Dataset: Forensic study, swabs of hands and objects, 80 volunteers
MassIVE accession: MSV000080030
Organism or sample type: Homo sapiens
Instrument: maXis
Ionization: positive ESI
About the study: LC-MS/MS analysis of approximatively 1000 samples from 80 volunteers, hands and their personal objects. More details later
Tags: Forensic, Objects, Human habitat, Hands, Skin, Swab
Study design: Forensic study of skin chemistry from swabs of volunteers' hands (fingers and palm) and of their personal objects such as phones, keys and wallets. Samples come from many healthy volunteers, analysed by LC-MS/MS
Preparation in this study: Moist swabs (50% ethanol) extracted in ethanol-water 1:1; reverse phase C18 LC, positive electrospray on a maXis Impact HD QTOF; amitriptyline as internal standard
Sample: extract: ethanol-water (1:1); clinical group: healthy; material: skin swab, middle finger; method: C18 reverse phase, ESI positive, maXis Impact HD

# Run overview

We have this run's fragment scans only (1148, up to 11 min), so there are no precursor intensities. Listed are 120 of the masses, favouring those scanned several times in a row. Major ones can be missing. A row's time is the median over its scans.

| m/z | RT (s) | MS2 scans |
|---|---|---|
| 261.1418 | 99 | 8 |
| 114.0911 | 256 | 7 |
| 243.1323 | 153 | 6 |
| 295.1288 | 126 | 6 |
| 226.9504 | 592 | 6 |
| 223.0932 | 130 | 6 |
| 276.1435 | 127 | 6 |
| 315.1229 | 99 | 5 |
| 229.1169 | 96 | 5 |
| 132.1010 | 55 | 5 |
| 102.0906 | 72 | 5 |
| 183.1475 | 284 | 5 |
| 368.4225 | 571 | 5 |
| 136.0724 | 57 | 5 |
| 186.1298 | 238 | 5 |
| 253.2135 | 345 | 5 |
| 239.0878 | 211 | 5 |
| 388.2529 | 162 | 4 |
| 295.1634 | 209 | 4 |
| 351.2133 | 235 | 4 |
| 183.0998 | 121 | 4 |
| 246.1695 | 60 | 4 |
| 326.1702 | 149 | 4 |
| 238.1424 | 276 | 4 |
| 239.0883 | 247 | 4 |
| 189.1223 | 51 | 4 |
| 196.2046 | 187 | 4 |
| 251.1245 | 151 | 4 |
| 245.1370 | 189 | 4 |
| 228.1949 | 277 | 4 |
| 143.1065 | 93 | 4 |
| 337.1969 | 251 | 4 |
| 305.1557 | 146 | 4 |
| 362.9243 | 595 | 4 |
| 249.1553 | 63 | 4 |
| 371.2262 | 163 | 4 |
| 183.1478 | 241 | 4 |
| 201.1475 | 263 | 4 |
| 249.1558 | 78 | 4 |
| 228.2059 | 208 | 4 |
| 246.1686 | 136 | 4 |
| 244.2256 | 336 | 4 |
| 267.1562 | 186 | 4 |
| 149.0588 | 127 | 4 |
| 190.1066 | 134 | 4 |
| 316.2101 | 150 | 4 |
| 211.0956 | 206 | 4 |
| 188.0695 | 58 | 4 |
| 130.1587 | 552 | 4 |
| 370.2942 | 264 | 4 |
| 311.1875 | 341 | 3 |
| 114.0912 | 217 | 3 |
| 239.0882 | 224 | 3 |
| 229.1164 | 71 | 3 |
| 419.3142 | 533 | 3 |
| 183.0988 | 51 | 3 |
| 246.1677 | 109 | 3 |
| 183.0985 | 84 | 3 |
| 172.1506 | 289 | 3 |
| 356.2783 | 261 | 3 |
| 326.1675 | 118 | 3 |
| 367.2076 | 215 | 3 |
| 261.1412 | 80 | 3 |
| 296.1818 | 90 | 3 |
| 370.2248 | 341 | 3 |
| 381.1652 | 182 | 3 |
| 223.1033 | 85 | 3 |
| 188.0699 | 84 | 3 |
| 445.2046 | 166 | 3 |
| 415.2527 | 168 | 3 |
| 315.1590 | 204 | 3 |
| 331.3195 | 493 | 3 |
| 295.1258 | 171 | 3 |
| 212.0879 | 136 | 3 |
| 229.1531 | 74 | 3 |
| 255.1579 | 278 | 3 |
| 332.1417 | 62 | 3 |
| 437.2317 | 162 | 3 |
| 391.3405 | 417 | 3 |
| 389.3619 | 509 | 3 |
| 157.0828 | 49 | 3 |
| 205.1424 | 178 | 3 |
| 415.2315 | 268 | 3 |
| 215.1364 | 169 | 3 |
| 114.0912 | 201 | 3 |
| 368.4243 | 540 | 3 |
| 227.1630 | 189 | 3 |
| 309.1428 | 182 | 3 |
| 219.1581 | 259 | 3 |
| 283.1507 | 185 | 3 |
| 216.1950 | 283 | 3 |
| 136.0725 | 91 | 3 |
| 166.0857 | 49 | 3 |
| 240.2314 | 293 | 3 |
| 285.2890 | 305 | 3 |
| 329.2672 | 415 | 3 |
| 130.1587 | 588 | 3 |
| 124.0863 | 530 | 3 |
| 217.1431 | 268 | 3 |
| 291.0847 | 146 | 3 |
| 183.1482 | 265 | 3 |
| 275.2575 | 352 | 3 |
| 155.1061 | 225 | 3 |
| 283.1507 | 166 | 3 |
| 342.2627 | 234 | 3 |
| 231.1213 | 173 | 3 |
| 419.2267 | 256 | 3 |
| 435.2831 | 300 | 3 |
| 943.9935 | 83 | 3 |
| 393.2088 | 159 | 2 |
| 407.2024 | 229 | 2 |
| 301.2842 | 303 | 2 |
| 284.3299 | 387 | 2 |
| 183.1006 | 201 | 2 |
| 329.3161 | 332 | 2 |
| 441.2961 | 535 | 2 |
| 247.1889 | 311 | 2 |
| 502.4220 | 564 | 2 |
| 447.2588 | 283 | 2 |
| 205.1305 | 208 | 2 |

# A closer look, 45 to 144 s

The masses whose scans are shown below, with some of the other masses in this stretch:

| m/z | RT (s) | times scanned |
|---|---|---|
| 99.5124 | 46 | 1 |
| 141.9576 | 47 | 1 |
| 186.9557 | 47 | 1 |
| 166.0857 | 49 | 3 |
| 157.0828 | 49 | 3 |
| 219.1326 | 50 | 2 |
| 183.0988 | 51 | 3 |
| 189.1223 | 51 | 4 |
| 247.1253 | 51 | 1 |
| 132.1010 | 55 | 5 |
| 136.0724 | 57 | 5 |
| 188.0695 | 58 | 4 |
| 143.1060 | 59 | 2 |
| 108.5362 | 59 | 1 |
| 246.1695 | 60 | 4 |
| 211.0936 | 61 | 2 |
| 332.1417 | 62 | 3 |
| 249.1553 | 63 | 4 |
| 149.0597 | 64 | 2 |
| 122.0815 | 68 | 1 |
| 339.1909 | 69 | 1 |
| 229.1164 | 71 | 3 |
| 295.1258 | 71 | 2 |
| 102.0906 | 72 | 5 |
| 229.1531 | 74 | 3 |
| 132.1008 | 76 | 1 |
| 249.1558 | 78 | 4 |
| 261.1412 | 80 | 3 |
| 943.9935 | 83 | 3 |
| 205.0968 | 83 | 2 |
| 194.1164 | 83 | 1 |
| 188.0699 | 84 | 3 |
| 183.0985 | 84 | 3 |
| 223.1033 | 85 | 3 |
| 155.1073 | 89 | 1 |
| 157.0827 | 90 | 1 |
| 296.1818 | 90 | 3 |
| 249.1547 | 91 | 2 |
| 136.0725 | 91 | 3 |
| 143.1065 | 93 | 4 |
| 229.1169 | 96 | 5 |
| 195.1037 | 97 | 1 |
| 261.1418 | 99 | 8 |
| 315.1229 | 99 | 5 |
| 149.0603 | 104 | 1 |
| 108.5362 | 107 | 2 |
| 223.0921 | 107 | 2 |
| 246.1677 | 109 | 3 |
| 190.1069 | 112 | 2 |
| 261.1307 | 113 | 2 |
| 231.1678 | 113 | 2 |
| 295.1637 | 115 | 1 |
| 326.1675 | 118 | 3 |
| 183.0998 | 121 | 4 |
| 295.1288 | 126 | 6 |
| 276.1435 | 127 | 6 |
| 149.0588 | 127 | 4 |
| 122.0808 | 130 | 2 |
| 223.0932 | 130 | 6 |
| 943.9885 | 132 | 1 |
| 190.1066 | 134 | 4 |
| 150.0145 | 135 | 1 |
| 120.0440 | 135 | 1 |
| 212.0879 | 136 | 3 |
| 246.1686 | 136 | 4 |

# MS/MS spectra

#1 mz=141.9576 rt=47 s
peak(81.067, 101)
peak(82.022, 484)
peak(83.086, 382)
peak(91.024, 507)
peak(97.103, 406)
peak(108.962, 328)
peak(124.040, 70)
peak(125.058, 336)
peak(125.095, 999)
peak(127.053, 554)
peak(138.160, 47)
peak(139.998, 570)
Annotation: No confident match or formula.

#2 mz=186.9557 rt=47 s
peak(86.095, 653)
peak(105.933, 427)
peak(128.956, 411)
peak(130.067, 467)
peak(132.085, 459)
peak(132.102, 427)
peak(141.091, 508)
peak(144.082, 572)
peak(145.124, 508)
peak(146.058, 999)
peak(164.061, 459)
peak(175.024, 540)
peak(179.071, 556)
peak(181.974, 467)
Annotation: Unassigned.

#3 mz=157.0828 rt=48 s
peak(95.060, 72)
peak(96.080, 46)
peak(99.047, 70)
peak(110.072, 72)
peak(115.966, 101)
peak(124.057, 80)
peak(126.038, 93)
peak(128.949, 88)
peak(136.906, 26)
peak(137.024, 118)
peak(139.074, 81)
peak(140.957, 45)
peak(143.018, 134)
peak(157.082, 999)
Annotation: Small ions: 95.060 C5H7N2+.

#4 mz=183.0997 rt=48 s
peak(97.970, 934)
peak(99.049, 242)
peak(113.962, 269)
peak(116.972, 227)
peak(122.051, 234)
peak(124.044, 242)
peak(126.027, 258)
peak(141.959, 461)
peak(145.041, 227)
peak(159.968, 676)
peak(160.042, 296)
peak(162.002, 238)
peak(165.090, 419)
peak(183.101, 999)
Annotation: Best ion formula, uncertain: C10H15O3+. This spectrum alone may not be enough to confirm it. Some main peaks are unassigned, so the spectrum may be mixed.

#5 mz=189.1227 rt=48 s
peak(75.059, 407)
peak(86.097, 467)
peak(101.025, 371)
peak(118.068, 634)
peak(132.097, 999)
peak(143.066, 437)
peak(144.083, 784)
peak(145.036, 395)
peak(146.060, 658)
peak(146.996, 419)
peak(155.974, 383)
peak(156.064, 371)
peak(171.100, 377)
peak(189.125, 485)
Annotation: Best ion formula, uncertain: C8H17N2O3+. Some main peaks are unassigned, so the spectrum may be mixed.

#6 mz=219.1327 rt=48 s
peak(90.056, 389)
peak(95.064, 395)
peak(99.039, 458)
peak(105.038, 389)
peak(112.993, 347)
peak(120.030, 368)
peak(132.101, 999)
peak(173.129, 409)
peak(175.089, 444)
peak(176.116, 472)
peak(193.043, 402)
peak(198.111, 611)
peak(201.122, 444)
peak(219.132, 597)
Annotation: Likely formula C9H18N2O4 ([M+H]+, ion C9H19N2O4+). Some main peaks are unassigned, so the spectrum may be mixed.

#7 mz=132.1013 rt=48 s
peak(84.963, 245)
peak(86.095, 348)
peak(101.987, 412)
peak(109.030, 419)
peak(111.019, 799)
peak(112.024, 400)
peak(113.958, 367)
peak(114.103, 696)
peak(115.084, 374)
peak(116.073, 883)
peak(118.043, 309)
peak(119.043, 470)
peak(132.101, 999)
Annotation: Likely formula C6H13NO2 ([M+H]+, ion C6H14NO2+). Some main peaks are unassigned, so the spectrum may be mixed.

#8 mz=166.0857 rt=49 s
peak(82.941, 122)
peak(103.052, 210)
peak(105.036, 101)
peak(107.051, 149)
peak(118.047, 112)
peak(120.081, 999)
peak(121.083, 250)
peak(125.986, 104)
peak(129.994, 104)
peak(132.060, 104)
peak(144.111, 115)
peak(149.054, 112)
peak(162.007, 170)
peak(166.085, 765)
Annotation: Likely formula C9H11NO2 ([M+H]+, ion C9H12NO2+).

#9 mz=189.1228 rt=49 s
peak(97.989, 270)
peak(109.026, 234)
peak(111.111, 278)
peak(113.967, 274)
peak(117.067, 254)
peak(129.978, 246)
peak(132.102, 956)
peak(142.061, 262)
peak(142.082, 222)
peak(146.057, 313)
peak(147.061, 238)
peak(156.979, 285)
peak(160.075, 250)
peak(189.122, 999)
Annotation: Likely formula C8H16N2O3 ([M+H]+, ion C8H17N2O3+).

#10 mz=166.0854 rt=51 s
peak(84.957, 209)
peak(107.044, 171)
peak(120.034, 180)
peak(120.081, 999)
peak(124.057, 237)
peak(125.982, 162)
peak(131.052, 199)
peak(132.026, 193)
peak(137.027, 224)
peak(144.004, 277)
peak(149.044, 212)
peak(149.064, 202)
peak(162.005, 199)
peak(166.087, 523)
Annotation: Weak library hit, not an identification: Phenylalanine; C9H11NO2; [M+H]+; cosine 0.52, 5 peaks. Precursor loses CH2O2 to 120.081. Small ions: 120.081 C8H10N+. Possible markers: 120.081 (phenylalanine immonium).

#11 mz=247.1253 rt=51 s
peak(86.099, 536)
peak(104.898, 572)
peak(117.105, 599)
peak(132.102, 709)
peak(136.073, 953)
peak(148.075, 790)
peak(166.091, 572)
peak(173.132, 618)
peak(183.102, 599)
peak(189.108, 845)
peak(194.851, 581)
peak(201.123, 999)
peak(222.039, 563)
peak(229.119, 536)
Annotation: Small ions: 173.132 C13H17+.

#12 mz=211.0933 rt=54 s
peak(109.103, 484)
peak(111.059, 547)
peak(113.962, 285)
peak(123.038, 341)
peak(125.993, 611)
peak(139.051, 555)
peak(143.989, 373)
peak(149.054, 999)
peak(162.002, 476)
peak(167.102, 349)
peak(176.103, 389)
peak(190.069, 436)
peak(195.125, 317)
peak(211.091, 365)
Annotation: Best ion formula, uncertain: C9H16NaO4+. This ion alone may not settle the call. Some main peaks are unassigned, so the spectrum may be mixed.

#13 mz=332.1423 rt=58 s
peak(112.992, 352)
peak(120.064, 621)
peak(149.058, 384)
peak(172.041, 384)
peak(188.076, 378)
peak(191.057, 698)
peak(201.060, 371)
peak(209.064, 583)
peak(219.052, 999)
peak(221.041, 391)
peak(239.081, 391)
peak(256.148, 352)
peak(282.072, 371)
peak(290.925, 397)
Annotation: Small ions: 120.064 C4H10NO3+.

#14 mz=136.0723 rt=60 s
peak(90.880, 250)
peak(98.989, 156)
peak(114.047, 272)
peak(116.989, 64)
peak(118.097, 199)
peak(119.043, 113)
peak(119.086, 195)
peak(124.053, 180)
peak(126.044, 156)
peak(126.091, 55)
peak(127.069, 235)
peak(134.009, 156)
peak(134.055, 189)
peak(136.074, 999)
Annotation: Unknown.

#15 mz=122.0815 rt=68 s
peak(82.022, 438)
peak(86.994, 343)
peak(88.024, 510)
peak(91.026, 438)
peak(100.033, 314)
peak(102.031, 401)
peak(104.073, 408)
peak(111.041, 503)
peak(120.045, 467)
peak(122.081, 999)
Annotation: Best ion formula, uncertain: C4H12NO3+. This scan alone may not settle the call.

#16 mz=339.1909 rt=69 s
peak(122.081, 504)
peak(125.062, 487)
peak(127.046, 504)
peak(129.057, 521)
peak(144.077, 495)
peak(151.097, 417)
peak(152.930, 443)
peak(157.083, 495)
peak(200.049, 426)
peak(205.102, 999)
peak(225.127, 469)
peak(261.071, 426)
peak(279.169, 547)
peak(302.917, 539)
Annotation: Precursor loses C2H4O2 to 279.169. Small ions: 122.081 C4H12NO3+.

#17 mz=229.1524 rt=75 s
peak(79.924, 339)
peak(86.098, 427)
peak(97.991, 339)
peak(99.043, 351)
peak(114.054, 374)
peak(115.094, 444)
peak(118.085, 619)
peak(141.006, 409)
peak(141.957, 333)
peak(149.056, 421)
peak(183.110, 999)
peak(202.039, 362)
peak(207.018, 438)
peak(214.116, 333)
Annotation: Precursor loses C2H6O to 183.110. Small ions: 118.085 C5H12NO2+.

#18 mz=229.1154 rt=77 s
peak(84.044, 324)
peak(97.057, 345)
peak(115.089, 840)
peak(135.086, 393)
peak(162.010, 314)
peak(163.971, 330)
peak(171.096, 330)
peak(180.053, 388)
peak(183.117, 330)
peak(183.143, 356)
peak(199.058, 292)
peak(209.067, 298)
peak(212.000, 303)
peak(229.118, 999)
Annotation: No annotation.

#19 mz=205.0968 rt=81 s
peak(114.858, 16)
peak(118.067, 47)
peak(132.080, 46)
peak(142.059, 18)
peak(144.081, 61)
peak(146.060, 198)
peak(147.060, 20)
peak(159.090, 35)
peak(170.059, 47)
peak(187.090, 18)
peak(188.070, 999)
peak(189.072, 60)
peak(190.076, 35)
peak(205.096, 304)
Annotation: [M+H]+ of Tryptophan (C11H12N2O2); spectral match. NC(Cc1c[nH]c2ccccc12)C(=O)O The isomer O=C(O)CNCc1c[nH]c2ccccc12 fits about as well.
Peak formulas, by exact mass:
  m/z 205.096 C11H13N2O2+ (precursor)
  m/z 188.070 C11H10NO2+ loss of NH3
  m/z 170.059 C11H8NO+ loss of H2O + NH3
  m/z 159.090 C10H11N2+ loss of CH2O2
  m/z 146.060 C9H8NO+ loss of C2H5NO
  m/z 144.081 C10H10N+ loss of CH3NO2
  m/z 132.080 C9H10N+ loss of C2H3NO2

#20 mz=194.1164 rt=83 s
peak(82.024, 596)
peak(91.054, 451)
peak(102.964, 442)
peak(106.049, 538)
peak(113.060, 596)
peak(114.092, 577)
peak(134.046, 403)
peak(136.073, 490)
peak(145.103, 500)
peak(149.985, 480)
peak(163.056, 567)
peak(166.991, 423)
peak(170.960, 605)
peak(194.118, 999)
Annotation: Best ion formula, uncertain: C11H16NO2+. This scan alone may not settle the call. Some main peaks are unassigned, so the spectrum may be mixed.

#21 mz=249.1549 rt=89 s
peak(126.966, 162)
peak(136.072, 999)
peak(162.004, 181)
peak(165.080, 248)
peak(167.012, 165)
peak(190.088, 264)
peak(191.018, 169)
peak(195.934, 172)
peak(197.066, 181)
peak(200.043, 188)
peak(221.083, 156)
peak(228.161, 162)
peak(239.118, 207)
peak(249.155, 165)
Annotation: Best ion formula, uncertain: C12H22N2NaO2+. This ion alone may not settle the call. Some main peaks are unassigned, so the spectrum may be mixed.

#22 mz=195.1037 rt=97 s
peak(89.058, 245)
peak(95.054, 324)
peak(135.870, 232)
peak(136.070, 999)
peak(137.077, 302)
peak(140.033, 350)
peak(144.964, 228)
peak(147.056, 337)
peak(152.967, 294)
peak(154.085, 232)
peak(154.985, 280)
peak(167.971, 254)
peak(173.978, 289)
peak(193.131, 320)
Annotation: Small ions: 89.058 C4H9O2+. Possible markers: 89.058 (polyethylene glycol unit).

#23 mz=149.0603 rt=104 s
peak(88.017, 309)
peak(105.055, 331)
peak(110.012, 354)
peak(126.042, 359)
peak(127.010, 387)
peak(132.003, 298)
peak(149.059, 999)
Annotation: Best ion formula, uncertain: C9H9O2+. This scan alone may not settle the call. Some main peaks are unassigned, so the spectrum may be mixed.

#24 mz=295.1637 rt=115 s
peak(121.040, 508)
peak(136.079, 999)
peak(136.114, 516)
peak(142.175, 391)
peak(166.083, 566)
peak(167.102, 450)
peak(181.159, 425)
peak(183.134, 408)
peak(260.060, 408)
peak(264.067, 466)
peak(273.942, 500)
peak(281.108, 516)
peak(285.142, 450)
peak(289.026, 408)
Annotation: Best ion formula, uncertain: C15H23N2O4+. This spectrum alone may not be enough to confirm it. Some main peaks are unassigned, so the spectrum may be mixed.

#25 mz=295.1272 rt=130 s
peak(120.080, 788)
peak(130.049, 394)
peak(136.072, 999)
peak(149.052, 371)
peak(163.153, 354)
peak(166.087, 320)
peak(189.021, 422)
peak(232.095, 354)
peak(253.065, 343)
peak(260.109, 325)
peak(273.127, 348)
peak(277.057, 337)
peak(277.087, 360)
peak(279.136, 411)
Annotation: Small ions: 166.087 C9H12NO2+, 130.049 C5H8NO3+.

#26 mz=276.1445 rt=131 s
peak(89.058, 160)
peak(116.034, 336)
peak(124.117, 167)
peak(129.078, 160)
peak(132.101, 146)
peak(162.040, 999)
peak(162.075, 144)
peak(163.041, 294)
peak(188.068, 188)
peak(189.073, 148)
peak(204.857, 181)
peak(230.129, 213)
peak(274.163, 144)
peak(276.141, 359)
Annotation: Small ions: 116.034 C4H6NO3+, 89.058 C4H9O2+. Possible markers: 89.058 (polyethylene glycol unit).

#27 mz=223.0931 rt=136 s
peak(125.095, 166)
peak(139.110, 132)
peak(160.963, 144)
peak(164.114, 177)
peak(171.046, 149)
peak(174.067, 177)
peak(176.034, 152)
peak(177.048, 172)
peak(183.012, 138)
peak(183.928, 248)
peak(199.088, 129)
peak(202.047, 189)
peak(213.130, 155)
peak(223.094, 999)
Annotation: Best ion formula, uncertain: C10H16NaO4+. This ion alone may not settle the call. Some main peaks are unassigned, so the spectrum may be mixed.

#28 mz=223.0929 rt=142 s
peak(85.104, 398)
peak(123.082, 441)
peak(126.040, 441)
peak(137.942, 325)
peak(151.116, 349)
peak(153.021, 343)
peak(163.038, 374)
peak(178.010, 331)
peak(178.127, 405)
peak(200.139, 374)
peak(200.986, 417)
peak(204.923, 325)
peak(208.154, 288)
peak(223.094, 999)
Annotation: Best ion formula, uncertain: C10H16NaO4+. This ion alone may not settle the call. Some main peaks are unassigned, so the spectrum may be mixed.

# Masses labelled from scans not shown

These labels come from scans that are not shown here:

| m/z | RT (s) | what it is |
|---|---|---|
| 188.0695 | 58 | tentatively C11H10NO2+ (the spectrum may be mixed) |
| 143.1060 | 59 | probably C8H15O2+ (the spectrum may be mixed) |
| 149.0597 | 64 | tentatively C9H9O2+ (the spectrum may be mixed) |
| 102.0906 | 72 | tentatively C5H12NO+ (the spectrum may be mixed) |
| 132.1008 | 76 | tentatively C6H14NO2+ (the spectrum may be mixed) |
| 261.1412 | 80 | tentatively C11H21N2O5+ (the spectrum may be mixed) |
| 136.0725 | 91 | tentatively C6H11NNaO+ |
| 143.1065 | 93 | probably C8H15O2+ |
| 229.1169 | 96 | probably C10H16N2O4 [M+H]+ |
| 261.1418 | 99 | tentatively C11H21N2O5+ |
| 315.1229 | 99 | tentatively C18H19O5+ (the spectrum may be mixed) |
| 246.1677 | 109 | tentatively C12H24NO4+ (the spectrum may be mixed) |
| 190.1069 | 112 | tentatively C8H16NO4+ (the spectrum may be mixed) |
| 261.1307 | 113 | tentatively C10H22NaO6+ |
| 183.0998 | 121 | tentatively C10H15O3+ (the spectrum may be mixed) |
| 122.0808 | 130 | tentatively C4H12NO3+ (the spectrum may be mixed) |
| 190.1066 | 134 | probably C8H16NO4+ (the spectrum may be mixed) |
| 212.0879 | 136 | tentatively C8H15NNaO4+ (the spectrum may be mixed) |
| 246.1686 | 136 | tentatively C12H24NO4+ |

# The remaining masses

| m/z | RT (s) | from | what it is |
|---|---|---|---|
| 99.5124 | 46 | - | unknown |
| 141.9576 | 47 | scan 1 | unknown |
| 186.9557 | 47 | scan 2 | unknown |
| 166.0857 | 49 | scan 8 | probably C9H11NO2 [M+H]+ |
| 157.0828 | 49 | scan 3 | unknown |
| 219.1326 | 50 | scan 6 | probably C9H18N2O4 [M+H]+ (the spectrum may be mixed) |
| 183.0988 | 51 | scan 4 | tentatively C10H15O3+ (the spectrum may be mixed) |
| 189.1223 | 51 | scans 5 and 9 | probably C8H16N2O3 [M+H]+ |
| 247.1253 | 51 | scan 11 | unknown |
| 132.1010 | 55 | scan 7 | probably C6H13NO2 [M+H]+ (the spectrum may be mixed) |
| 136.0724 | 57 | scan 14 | unknown |
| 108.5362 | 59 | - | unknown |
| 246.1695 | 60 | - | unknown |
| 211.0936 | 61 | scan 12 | tentatively C9H16NaO4+ (the spectrum may be mixed) |
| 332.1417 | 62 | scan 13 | unknown |
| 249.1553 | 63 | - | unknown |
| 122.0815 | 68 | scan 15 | tentatively C4H12NO3+ |
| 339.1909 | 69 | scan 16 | unknown |
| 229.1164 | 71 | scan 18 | unknown |
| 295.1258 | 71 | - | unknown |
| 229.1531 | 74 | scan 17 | unknown |
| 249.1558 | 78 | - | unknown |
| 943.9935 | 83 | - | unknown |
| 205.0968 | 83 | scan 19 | putatively Tryptophan or an isomer, C11H12N2O2 [M+H]+ |
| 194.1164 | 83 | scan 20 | tentatively C11H16NO2+ (the spectrum may be mixed) |
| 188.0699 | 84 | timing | probably [M+H-NH3]+ of the molecule that gives 205.0968 (putatively Tryptophan or an isomer) |
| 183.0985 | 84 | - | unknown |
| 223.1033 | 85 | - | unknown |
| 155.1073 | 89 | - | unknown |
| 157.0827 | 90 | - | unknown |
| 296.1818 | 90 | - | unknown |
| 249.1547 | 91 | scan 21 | tentatively C12H22N2NaO2+ (the spectrum may be mixed) |
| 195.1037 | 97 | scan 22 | unknown |
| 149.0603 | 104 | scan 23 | tentatively C9H9O2+ (the spectrum may be mixed) |
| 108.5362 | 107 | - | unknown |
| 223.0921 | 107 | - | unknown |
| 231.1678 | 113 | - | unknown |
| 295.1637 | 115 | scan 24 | tentatively C15H23N2O4+ (the spectrum may be mixed) |
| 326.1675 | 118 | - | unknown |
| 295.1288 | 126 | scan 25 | unknown |
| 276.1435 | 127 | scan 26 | unknown |
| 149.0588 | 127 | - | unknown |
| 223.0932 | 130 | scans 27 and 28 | tentatively C10H16NaO4+ (the spectrum may be mixed) |
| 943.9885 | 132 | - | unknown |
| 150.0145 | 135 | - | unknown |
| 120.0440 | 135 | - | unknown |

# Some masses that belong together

- At 83 s, 2 masses probably come from one molecule, putatively Tryptophan or an isomer (C11H12N2O2): 205.0968 [M+H]+ and 188.0699 [M+H-NH3]+.